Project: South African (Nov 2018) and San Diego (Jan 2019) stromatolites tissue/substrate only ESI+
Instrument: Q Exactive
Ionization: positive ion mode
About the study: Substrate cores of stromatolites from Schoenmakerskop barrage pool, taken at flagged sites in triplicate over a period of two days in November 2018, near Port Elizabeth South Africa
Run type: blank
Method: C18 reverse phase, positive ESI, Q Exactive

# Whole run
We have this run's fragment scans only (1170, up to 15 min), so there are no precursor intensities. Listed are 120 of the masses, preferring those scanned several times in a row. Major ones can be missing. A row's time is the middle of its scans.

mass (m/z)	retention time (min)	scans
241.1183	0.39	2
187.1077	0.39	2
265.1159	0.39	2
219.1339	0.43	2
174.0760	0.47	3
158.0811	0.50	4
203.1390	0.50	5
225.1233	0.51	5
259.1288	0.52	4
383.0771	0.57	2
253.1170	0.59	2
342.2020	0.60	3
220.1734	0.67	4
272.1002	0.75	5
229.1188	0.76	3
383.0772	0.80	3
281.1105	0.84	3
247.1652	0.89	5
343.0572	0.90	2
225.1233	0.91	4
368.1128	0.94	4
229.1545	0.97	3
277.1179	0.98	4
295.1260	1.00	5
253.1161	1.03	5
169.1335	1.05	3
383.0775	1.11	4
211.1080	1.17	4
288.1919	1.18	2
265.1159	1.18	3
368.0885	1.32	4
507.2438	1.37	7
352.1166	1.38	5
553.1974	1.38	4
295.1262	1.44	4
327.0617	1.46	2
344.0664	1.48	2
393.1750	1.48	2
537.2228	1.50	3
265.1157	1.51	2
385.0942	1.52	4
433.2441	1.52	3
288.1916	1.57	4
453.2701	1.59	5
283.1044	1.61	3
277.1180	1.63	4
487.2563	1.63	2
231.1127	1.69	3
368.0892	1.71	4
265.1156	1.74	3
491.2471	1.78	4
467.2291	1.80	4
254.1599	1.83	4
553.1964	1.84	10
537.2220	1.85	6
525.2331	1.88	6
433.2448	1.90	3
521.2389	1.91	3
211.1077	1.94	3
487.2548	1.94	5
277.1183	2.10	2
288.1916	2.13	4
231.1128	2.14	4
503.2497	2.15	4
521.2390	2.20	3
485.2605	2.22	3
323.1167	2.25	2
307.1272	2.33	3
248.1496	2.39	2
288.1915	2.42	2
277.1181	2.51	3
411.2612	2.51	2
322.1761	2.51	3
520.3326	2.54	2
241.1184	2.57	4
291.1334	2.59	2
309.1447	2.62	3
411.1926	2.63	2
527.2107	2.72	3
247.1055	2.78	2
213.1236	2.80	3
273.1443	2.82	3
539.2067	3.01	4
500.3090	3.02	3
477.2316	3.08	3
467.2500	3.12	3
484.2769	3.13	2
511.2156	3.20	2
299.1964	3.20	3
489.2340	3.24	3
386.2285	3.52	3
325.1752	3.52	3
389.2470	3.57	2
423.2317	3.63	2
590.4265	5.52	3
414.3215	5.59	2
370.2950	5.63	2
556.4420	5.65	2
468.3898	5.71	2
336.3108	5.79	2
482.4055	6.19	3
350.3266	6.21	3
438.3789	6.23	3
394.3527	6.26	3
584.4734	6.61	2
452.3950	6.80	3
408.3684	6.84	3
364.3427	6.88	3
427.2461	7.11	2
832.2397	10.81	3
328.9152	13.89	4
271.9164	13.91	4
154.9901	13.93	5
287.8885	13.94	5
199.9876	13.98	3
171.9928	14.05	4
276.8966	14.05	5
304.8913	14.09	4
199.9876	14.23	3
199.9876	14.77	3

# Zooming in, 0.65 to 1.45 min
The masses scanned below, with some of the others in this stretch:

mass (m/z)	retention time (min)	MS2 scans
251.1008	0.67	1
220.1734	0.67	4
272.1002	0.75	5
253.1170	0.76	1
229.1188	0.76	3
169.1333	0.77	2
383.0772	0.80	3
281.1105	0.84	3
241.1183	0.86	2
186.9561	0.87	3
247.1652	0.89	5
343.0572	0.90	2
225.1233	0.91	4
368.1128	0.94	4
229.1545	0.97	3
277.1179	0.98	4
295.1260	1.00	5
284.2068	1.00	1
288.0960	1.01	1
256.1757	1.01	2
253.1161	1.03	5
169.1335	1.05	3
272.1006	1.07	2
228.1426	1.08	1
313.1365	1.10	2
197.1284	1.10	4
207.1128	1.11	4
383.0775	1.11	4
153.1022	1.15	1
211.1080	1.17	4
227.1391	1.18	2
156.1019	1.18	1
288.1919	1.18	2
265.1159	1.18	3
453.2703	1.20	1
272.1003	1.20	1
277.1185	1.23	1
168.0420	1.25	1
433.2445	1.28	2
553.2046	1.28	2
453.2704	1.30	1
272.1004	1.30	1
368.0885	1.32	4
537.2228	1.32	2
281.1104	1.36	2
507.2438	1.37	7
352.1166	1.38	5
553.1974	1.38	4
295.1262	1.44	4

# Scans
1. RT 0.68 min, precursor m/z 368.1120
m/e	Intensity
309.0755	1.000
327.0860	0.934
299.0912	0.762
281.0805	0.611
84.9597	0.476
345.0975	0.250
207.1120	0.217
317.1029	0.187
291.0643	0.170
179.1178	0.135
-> Candidate ion formulas, none certain: C12H22N3O8S+, score 0.15. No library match.

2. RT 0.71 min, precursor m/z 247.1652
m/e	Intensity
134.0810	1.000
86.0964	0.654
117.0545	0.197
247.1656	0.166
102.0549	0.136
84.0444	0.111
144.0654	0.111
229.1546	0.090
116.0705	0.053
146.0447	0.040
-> Likely formula C11H22N2O4 ([M+H]+, ion C11H23N2O4+). (p = 1.00). Likely class: Carboxylic acids and derivatives.
Ranked candidates for C11H22N2O4 [M+H]+: 4-[(2-amino-4-methylpentanoyl)amino]-3-methoxybutanoic acid, COC(CNC(=O)C(N)CC(C)C)CC(=O)O (0.11) | COC(=O)CC(O)CNC(=O)C(N)CC(C)C (in silico) (0.04) | something else (0.85)
Annotated peaks: 84.0444: C4H6NO+ | 86.0964: C5H12N+ | 102.0549: C4H8NO2+ | 116.0705: C5H10NO2+ | 117.0545: C5H9O3+ | 134.0810: C5H12NO3+ | 144.0654: C6H10NO3+ | 229.1546: C11H21N2O3+ (loss of H2O) | 247.1656: C11H23N2O4+ precursor

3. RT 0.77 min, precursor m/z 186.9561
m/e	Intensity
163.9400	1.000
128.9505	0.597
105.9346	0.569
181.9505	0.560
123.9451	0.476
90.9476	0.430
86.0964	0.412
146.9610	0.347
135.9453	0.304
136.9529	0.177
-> Likely inorganic or metal-containing ion. (p = 0.80)

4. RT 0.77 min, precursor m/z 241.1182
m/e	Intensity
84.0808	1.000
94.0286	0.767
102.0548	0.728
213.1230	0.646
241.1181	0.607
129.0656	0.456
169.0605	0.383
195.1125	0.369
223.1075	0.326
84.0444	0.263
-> Ion formula C11H17N2O4+; adduct and structure open. (p = 0.99). Likely class: Carboxylic acids and derivatives.
Annotated peaks: 84.0444: C4H6NO+ | 84.0808: C5H10N+ | 94.0286: C5H4NO+ | 102.0548: C4H8NO2+ | 129.0656: C5H9N2O2+ | 169.0605: C7H9N2O3+ (loss of C4H8O) | 195.1125: C10H15N2O2+ (loss of CH2O2) | 213.1230: C10H17N2O3+ (loss of CO) | 223.1075: C11H15N2O3+ (loss of H2O) | 241.1181: C11H17N2O4+ precursor

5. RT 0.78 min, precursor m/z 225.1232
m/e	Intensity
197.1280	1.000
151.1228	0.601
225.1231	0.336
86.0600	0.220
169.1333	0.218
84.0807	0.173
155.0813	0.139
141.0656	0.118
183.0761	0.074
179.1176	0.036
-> Likely formula C11H16N2O3 ([M+H]+, ion C11H17N2O3+). (p = 0.78). Likely class: Carboxylic acids and derivatives.
Ranked candidates for C11H16N2O3 [M+H]+: CC(C)C=C1NC(=O)C2CC(O)CN2C1=O (in silico) (0.16) | something else (0.84)
Annotated peaks: 84.0807: C5H10N+ | 86.0600: C4H8NO+ | 141.0656: C6H9N2O2+ (loss of C5H8O) | 151.1228: C9H15N2+ (loss of C2H2O3) | 155.0813: C7H11N2O2+ (loss of C4H6O) | 169.1333: C9H17N2O+ (loss of C2O2) | 183.0761: C8H11N2O3+ (loss of C3H6) | 197.1280: C10H17N2O2+ (loss of CO) | 225.1231: C11H17N2O3+ precursor

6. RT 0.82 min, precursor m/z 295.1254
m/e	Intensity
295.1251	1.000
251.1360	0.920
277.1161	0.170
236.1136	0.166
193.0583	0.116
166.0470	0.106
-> Likely formula C12H20N2O5 ([M+Na]+, ion C12H20N2NaO5+). (p = 0.89). Likely class: Carboxylic acids and derivatives.
Ranked candidates for C12H20N2O5 [M+Na]+: aplysiapalythine B, CCN=C1CC(O)(CO)CC(NCC(=O)O)=C1OC (0.46) | COC1=C(N)CC(O)(CO)CC1=NCCCC(=O)O (0.05) | CCC(N=C1CC(O)(CO)CC(N)=C1OC)C(=O)O (in silico) (0.03) | something else (0.46)
Annotated peaks: 166.0470: C6H9NNaO3+ | 193.0583: C7H10N2NaO3+ | 251.1360: C11H20N2NaO3+ (loss of CO2) | 277.1161: C12H18N2NaO4+ (loss of H2O) | 295.1251: C12H20N2NaO5+ precursor

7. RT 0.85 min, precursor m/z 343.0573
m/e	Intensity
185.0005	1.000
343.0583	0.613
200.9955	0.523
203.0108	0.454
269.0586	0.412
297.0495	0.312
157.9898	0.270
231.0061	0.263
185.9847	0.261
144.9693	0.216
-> No confident formula. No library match.

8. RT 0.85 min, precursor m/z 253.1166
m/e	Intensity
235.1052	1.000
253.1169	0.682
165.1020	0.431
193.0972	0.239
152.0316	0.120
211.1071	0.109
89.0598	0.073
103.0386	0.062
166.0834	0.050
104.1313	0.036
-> Mass differences fit H2O to 235.1052, C2H2O to 211.1071. Fragments with one fitting formula: 165.1020 C9H13N2O+, 103.0386 C4H7O3+, 89.0598 C4H9O2+. Candidate ion formulas, none certain: C10H18N2NaO4+, score 0.11. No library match.

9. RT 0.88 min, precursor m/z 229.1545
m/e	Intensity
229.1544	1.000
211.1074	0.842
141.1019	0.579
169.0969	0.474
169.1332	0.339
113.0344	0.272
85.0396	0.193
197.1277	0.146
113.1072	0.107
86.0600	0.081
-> Likely formula C11H20N2O3 ([M+H]+, ion C11H21N2O3+). (p = 0.89).
Annotated peaks: 85.0396: C3H5N2O+ | 86.0600: C4H8NO+ | 113.0344: C4H5N2O2+ | 113.1072: C6H13N2+ | 141.1019: C7H13N2O+ (loss of C4H8O2) | 169.0969: C8H13N2O2+ (loss of C3H8O) | 169.1332: C9H17N2O+ (loss of C2H4O2) | 197.1277: C10H17N2O2+ (loss of CH4O) | 229.1544: C11H21N2O3+ precursor

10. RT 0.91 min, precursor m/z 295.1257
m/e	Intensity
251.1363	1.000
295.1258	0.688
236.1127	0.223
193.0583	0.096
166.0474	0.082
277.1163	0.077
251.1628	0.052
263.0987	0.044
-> Likely formula C12H20N2O5 ([M+Na]+, ion C12H20N2NaO5+). (p = 0.89). Likely class: Carboxylic acids and derivatives.
Ranked candidates for C12H20N2O5 [M+Na]+: aplysiapalythine B, CCN=C1CC(O)(CO)CC(NCC(=O)O)=C1OC (0.46) | COC1=C(N)CC(O)(CO)CC1=NCCCC(=O)O (0.05) | CCC(N=C1CC(O)(CO)CC(N)=C1OC)C(=O)O (in silico) (0.03) | something else (0.46)
Annotated peaks: 166.0474: C6H9NNaO3+ | 193.0583: C7H10N2NaO3+ | 251.1363: C11H20N2NaO3+ (loss of CO2) | 277.1163: C12H18N2NaO4+ (loss of H2O) | 295.1258: C12H20N2NaO5+ precursor

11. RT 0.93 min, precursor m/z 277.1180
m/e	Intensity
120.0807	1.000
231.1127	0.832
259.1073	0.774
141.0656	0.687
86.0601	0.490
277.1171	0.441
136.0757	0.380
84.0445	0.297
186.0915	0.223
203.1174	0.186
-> Likely formula C14H16N2O4 ([M+H]+, ion C14H17N2O4+). (p = 0.76). Likely class: Carboxylic acids and derivatives.
Annotated peaks: 84.0445: C4H6NO+ | 86.0601: C4H8NO+ | 120.0807: C8H10N+ | 136.0757: C8H10NO+ | 141.0656: C6H9N2O2+ | 186.0915: C12H12NO+ (loss of C2H5NO3) | 203.1174: C12H15N2O+ (loss of C2H2O3) | 231.1127: C13H15N2O2+ (loss of CH2O2) | 259.1073: C14H15N2O3+ (loss of H2O) | 277.1171: C14H17N2O4+ precursor

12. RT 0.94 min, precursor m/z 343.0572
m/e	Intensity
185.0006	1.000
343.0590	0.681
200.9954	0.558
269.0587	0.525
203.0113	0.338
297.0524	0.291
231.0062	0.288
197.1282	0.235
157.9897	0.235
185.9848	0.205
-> Mass differences fit CH2O2 to 297.0524. No confident formula. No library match.

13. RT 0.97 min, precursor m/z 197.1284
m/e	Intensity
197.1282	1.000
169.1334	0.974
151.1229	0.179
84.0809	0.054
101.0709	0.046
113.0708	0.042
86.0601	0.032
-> Ion formula C10H17N2O2+; adduct and structure open. May be an in-source fragment. (p = 1.00).
Annotated peaks: 84.0809: C5H10N+ | 101.0709: C4H9N2O+ (loss of C6H8O) | 113.0708: C5H9N2O+ (loss of C5H8O) | 151.1229: C9H15N2+ (loss of CH2O2) | 169.1334: C9H17N2O+ (loss of CO) | 197.1282: C10H17N2O2+ precursor

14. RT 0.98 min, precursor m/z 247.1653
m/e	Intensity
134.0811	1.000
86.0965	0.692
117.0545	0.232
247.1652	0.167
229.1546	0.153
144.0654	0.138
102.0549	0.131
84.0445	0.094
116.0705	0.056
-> Likely formula C11H22N2O4 ([M+H]+, ion C11H23N2O4+). (p = 1.00). Likely class: Carboxylic acids and derivatives.
Ranked candidates for C11H22N2O4 [M+H]+: 4-[(2-amino-4-methylpentanoyl)amino]-3-methoxybutanoic acid, COC(CNC(=O)C(N)CC(C)C)CC(=O)O (0.11) | COC(=O)CC(O)CNC(=O)C(N)CC(C)C (in silico) (0.04) | something else (0.85)
Annotated peaks: 84.0445: C4H6NO+ | 86.0965: C5H12N+ | 102.0549: C4H8NO2+ | 116.0705: C5H10NO2+ | 117.0545: C5H9O3+ | 134.0811: C5H12NO3+ | 144.0654: C6H10NO3+ | 229.1546: C11H21N2O3+ (loss of H2O) | 247.1652: C11H23N2O4+ precursor

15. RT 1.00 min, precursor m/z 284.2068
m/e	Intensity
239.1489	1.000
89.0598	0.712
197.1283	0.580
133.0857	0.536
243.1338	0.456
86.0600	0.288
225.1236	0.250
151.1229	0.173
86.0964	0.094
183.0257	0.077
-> Tentative composition C12H30NO6+. (p = 0.74).
Annotated peaks: 89.0598: C4H9O2+ | 133.0857: C6H13O3+ | 239.1489: C10H23O6+ (loss of C2H7N)

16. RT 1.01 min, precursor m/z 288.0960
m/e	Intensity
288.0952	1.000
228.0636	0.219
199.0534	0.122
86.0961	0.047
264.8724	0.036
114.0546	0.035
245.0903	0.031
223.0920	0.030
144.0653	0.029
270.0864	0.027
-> Mass differences fit H2O to 270.0864, HNCO to 245.0903. Fragments with one fitting formula: 144.0653 C6H10NO3+, 114.0546 C5H8NO2+, 86.0961 C5H12N+. Often a marker: 86.0961 (leucine or isoleucine immonium); isomers are possible. Candidate ion formulas, none certain: C12H13F3N3O2+, score 0.16. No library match.

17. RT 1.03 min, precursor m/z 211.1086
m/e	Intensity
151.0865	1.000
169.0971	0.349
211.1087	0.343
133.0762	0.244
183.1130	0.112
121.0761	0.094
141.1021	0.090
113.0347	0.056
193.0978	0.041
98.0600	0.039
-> Likely formula C10H14N2O3 ([M+H]+, ion C10H15N2O3+). (p = 0.94).
Annotated peaks: 113.0347: C4H5N2O2+ (loss of C6H10O) | 121.0761: C7H9N2+ (loss of C3H6O3) | 133.0762: C8H9N2+ (loss of C2H6O3) | 141.1021: C7H13N2O+ (loss of C3H2O2) | 151.0865: C8H11N2O+ (loss of C2H4O2) | 169.0971: C8H13N2O2+ (loss of C2H2O) | 183.1130: C9H15N2O2+ (loss of CO) | 193.0978: C10H13N2O2+ (loss of H2O) | 211.1087: C10H15N2O3+ precursor

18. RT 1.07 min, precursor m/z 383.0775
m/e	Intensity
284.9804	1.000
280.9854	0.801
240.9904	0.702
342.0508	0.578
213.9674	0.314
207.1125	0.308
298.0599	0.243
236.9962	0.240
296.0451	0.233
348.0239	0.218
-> Likely iron adduct ion: FeC16H23O7+. (p = 0.81)

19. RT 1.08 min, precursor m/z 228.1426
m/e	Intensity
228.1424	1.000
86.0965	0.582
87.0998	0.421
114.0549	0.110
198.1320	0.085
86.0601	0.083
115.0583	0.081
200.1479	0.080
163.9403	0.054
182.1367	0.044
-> Likely formula C11H18N2O3 ([M+H]+, ion C11H19N2O3+). (p = 0.91) Likely class: Carboxylic acids and derivatives. The selected precursor is its M+1 isotope peak.

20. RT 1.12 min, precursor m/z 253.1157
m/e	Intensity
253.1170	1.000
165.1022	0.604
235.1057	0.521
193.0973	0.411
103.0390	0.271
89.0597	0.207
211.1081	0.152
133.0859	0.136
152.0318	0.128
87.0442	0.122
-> Mass differences fit H2O to 235.1057. Fragments with one fitting formula: 133.0859 C6H13O3+, 103.0390 C4H7O3+, 89.0597 C4H9O2+, 87.0442 C4H7O2+. Often a marker: 133.0859 (polyethylene glycol unit), 89.0597 (polyethylene glycol unit); isomers are possible. Candidate ion formulas, none certain: C10H18N2NaO4+, score 0.46. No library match.

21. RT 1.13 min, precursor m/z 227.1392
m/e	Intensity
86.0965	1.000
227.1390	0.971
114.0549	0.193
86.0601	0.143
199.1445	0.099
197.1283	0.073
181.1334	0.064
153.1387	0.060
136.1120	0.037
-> Likely formula C11H18N2O3 ([M+H]+, ion C11H19N2O3+). (p = 0.95). Likely class: Carboxylic acids and derivatives.
Ranked candidates for C11H18N2O3 [M+H]+: CC(C)CC1NC(=O)C2C(O)CCN2C1=O (0.27) | cyclo(L-Leu-L-4-Hyp), CC(C)CC1NC(=O)C2CC(O)CN2C1=O (0.12) | cyclo(2-Hydroxy-Pro-Leu), CC(C)CC1NC(=O)C2(O)CCCN2C1=O (0.09) | CCC(C)C1NC(=O)C2C(O)CCN2C1=O (0.06) | CC(C)CC1N=C(O)C2CCC(O)N2C1=O (0.06) | something else (0.40)
Annotated peaks: 86.0601: C4H8NO+ | 86.0965: C5H12N+ | 114.0549: C5H8NO2+ | 153.1387: C9H17N2+ (loss of C2H2O3) | 181.1334: C10H17N2O+ (loss of CH2O2) | 197.1283: C10H17N2O2+ (loss of CH2O) | 199.1445: C10H19N2O2+ (loss of CO) | 227.1390: C11H19N2O3+ precursor

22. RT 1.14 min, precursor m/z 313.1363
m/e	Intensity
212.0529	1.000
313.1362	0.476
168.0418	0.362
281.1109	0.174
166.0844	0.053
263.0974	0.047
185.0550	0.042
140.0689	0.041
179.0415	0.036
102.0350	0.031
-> Tentative composition C12H22N2NaO6+. Another ion of the same compound would help confirm this. (p = 0.56).
Annotated peaks: 140.0689: C5H11NNaO2+ | 166.0844: C7H13NNaO2+ | 185.0550: C7H9N2O4+ | 212.0529: C7H11NNaO5+ | 281.1109: C11H18N2NaO5+ (loss of CH4O) | 313.1362: C12H22N2NaO6+ precursor

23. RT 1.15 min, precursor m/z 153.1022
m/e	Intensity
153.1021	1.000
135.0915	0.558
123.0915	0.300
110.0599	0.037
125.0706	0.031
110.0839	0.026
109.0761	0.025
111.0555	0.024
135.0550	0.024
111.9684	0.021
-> Likely formula C8H12N2O ([M+H]+, ion C8H13N2O+). (p = 0.93).
Annotated peaks: 109.0761: C6H9N2+ (loss of C2H4O) | 110.0599: C6H8NO+ (loss of C2H5N) | 111.0555: C5H7N2O+ (loss of C3H6) | 123.0915: C7H11N2+ (loss of CH2O) | 125.0706: C6H9N2O+ (loss of C2H4) | 135.0915: C8H11N2+ (loss of H2O) | 153.1021: C8H13N2O+ precursor

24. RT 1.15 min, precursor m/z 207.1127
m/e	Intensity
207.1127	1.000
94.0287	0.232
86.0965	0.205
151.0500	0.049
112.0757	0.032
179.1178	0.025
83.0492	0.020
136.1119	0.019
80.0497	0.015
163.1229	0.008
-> Ion formula C11H15N2O2+; adduct and structure open. (p = 1.00). Likely class: Carboxylic acids and derivatives.
Annotated peaks: 80.0497: C5H6N+ | 83.0492: C5H7O+ | 86.0965: C5H12N+ | 94.0287: C5H4NO+ | 112.0757: C6H10NO+ (loss of C5H5NO) | 136.1119: C9H14N+ (loss of C2HNO2) | 151.0500: C7H7N2O2+ (loss of C4H8) | 179.1178: C10H15N2O+ (loss of CO) | 207.1127: C11H15N2O2+ precursor

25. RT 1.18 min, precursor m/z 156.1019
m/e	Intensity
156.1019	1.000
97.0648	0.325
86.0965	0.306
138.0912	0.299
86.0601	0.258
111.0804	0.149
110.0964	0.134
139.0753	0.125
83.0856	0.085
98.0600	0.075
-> Tentatively Bemegride, CCC1(C)CC(=O)NC(=O)C1 (C8H13NO2, [M+H]+). (p = 0.56).
Ranked candidates for C8H13NO2 [M+H]+: Bemegride, CCC1(C)CC(=O)NC(=O)C1 (0.56) | 4-propan-2-ylpiperidine-2,6-dione, CC(C)C1CC(=O)NC(=O)C1 (0.07) | 3-ethyl-4-methylpiperidine-2,6-dione, CCC1C(=O)NC(=O)CC1C (0.04) | 4,4-dimethylazepane-2,7-dione, CC1(C)CCC(=O)NC(=O)C1 (0.03) | something else (0.30)
Annotated peaks: 83.0856: C6H11+ (loss of C2H3NO2) | 86.0601: C4H8NO+ (loss of C4H6O) | 86.0965: C5H12N+ (loss of C3H2O2) | 97.0648: C6H9O+ (loss of C2H5NO) | 98.0600: C5H8NO+ (loss of C3H6O) | 110.0964: C7H12N+ (loss of CH2O2) | 111.0804: C7H11O+ (loss of CH3NO) | 138.0912: C8H12NO+ (loss of H2O) | 139.0753: C8H11O2+ (loss of NH3) | 156.1019: C8H14NO2+ precursor

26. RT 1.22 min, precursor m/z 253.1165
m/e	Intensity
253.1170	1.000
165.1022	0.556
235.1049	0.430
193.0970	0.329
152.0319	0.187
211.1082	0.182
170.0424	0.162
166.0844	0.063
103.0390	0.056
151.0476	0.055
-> Mass differences fit H2O to 235.1049. Fragments with one fitting formula: 165.1022 C9H13N2O+, 103.0390 C4H7O3+. Candidate ion formulas, none certain: C10H18N2NaO4+, score 0.17. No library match.

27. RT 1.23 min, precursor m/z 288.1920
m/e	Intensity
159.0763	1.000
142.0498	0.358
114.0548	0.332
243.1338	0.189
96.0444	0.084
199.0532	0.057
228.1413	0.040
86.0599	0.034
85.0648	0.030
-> Tentative composition C13H26N3O4+. (p = 0.63).
Annotated peaks: 96.0444: C5H6NO+ | 114.0548: C5H8NO2+ | 142.0498: C6H8NO3+ | 159.0763: C6H11N2O3+ | 243.1338: C11H19N2O4+ (loss of C2H7N)

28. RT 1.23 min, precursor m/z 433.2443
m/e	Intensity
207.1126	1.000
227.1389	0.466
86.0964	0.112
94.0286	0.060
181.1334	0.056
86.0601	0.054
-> Likely formula C22H32N4O5 ([M+H]+, ion C22H33N4O5+). (p = 0.73). Likely class: Carboxylic acids and derivatives.
Annotated peaks: 86.0601: C4H8NO+ | 86.0964: C5H12N+ | 94.0286: C5H4NO+ | 181.1334: C10H17N2O+ | 207.1126: C11H15N2O2+ | 227.1389: C11H19N2O3+

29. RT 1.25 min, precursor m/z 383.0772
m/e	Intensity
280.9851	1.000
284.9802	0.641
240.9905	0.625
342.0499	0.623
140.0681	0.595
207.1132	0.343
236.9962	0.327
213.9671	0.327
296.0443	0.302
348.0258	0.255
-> Likely iron adduct ion: FeC16H23O7+. (p = 0.81)

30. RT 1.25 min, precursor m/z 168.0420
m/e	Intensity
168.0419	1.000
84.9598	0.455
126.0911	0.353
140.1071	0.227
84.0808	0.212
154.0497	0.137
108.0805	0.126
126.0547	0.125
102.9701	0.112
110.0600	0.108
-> Fragments with one fitting formula: 84.0808 C5H10N+. Often a marker: 84.0808 (lysine or pipecolate immonium); isomers are possible. No confident formula. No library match.

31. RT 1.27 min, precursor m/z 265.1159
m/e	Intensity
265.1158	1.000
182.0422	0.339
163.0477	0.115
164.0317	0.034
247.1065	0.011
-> Ion formula C11H18N2NaO4+; adduct and structure open. Another ion of the same compound would help confirm this. (p = 0.96).
Annotated peaks: 163.0477: C6H8N2NaO2+ | 164.0317: C6H7NNaO3+ | 182.0422: C6H9NNaO4+ (loss of C5H9N) | 265.1158: C11H18N2NaO4+ precursor

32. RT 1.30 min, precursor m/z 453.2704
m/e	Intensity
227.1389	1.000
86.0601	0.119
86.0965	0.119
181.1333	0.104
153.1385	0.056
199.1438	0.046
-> Ion formula C22H37N4O6+; adduct and structure open. (p = 1.00). Likely class: Carboxylic acids and derivatives.
Annotated peaks: 86.0601: C4H8NO+ | 86.0965: C5H12N+ | 153.1385: C9H17N2+ | 181.1333: C10H17N2O+ | 199.1438: C10H19N2O2+ | 227.1389: C11H19N2O3+

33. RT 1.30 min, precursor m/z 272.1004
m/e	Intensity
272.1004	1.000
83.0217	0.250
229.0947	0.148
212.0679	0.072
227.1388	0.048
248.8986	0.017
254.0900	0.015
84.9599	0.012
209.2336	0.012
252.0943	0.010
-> Likely formula C12H15N3O3 ([M+Na]+, ion C12H15N3NaO3+). (p = 0.83).
Annotated peaks: 212.0679: C11H11NNaO2+ (loss of CH4N2O) | 229.0947: C11H14N2NaO2+ (loss of HNCO) | 254.0900: C12H13N3NaO2+ (loss of H2O) | 272.1004: C12H15N3NaO3+ precursor

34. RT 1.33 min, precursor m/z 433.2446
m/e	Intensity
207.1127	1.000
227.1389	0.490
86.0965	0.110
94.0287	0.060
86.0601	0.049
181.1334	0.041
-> Likely formula C22H32N4O5 ([M+H]+, ion C22H33N4O5+). (p = 0.73). Likely class: Carboxylic acids and derivatives.
Annotated peaks: 86.0601: C4H8NO+ | 86.0965: C5H12N+ | 94.0287: C5H4NO+ | 181.1334: C10H17N2O+ | 207.1127: C11H15N2O2+ | 227.1389: C11H19N2O3+

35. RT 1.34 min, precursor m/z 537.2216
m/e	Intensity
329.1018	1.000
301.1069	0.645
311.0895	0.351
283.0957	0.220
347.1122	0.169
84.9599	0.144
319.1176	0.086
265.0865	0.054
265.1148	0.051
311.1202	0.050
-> Candidate ion formulas, none certain: C27H34N2NaO8+, score 0.14. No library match.

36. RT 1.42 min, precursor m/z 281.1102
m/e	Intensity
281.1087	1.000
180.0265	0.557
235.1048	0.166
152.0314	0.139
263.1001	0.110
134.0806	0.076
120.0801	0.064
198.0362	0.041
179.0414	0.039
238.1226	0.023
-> Mass differences fit H2O to 263.1001, CH2O2 to 235.1048. Fragments with one fitting formula: 134.0806 C5H12NO3+, 120.0801 C8H10N+. No confident formula. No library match.

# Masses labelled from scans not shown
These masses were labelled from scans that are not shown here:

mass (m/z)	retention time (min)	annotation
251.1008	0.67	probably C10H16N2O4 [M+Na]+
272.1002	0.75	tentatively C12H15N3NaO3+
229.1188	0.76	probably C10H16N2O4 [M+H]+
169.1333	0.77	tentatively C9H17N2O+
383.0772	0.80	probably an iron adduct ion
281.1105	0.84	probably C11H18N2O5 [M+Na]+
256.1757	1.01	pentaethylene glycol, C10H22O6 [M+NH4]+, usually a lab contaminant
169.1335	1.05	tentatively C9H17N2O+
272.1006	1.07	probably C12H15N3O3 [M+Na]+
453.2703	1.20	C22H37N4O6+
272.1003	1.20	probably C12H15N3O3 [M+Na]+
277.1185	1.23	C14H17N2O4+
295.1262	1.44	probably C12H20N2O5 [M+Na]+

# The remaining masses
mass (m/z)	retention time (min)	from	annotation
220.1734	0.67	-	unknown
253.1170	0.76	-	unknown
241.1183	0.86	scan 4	C11H17N2O4+
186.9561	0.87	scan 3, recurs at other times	probably an inorganic or metal-containing ion (perhaps background, or a peak's tail)
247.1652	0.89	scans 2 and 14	probably C11H22N2O4 [M+H]+
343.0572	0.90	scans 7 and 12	unknown
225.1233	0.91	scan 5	probably C11H16N2O3 [M+H]+
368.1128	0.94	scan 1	unknown
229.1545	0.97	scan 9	probably C11H20N2O3 [M+H]+
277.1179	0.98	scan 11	probably C14H16N2O4 [M+H]+
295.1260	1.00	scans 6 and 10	probably C12H20N2O5 [M+Na]+
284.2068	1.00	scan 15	tentatively C12H30NO6+
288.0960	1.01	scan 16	unknown
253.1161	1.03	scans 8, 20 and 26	unknown
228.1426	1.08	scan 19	perhaps an isotope peak of C11H19N2O3+
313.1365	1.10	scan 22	tentatively C12H22N2NaO6+
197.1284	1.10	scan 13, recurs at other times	C10H17N2O2+ (perhaps background, or a peak's tail)
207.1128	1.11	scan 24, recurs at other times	C11H15N2O2+ (perhaps background, or a peak's tail)
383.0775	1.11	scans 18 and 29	probably an iron adduct ion
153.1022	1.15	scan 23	probably C8H12N2O [M+H]+
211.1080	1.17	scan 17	probably C10H14N2O3 [M+H]+
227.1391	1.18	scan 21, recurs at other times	probably C11H18N2O3 [M+H]+ (perhaps background, or a peak's tail)
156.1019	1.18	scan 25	tentatively Bemegride, C8H13NO2 [M+H]+
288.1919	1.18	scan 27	tentatively C13H26N3O4+
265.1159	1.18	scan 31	probably C11H18N2NaO4+
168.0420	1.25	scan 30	unknown
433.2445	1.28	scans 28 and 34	probably C22H32N4O5 [M+H]+
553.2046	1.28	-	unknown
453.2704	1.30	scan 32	C22H37N4O6+
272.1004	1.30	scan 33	probably C12H15N3O3 [M+Na]+
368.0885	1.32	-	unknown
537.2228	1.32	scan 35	unknown
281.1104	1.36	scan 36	unknown
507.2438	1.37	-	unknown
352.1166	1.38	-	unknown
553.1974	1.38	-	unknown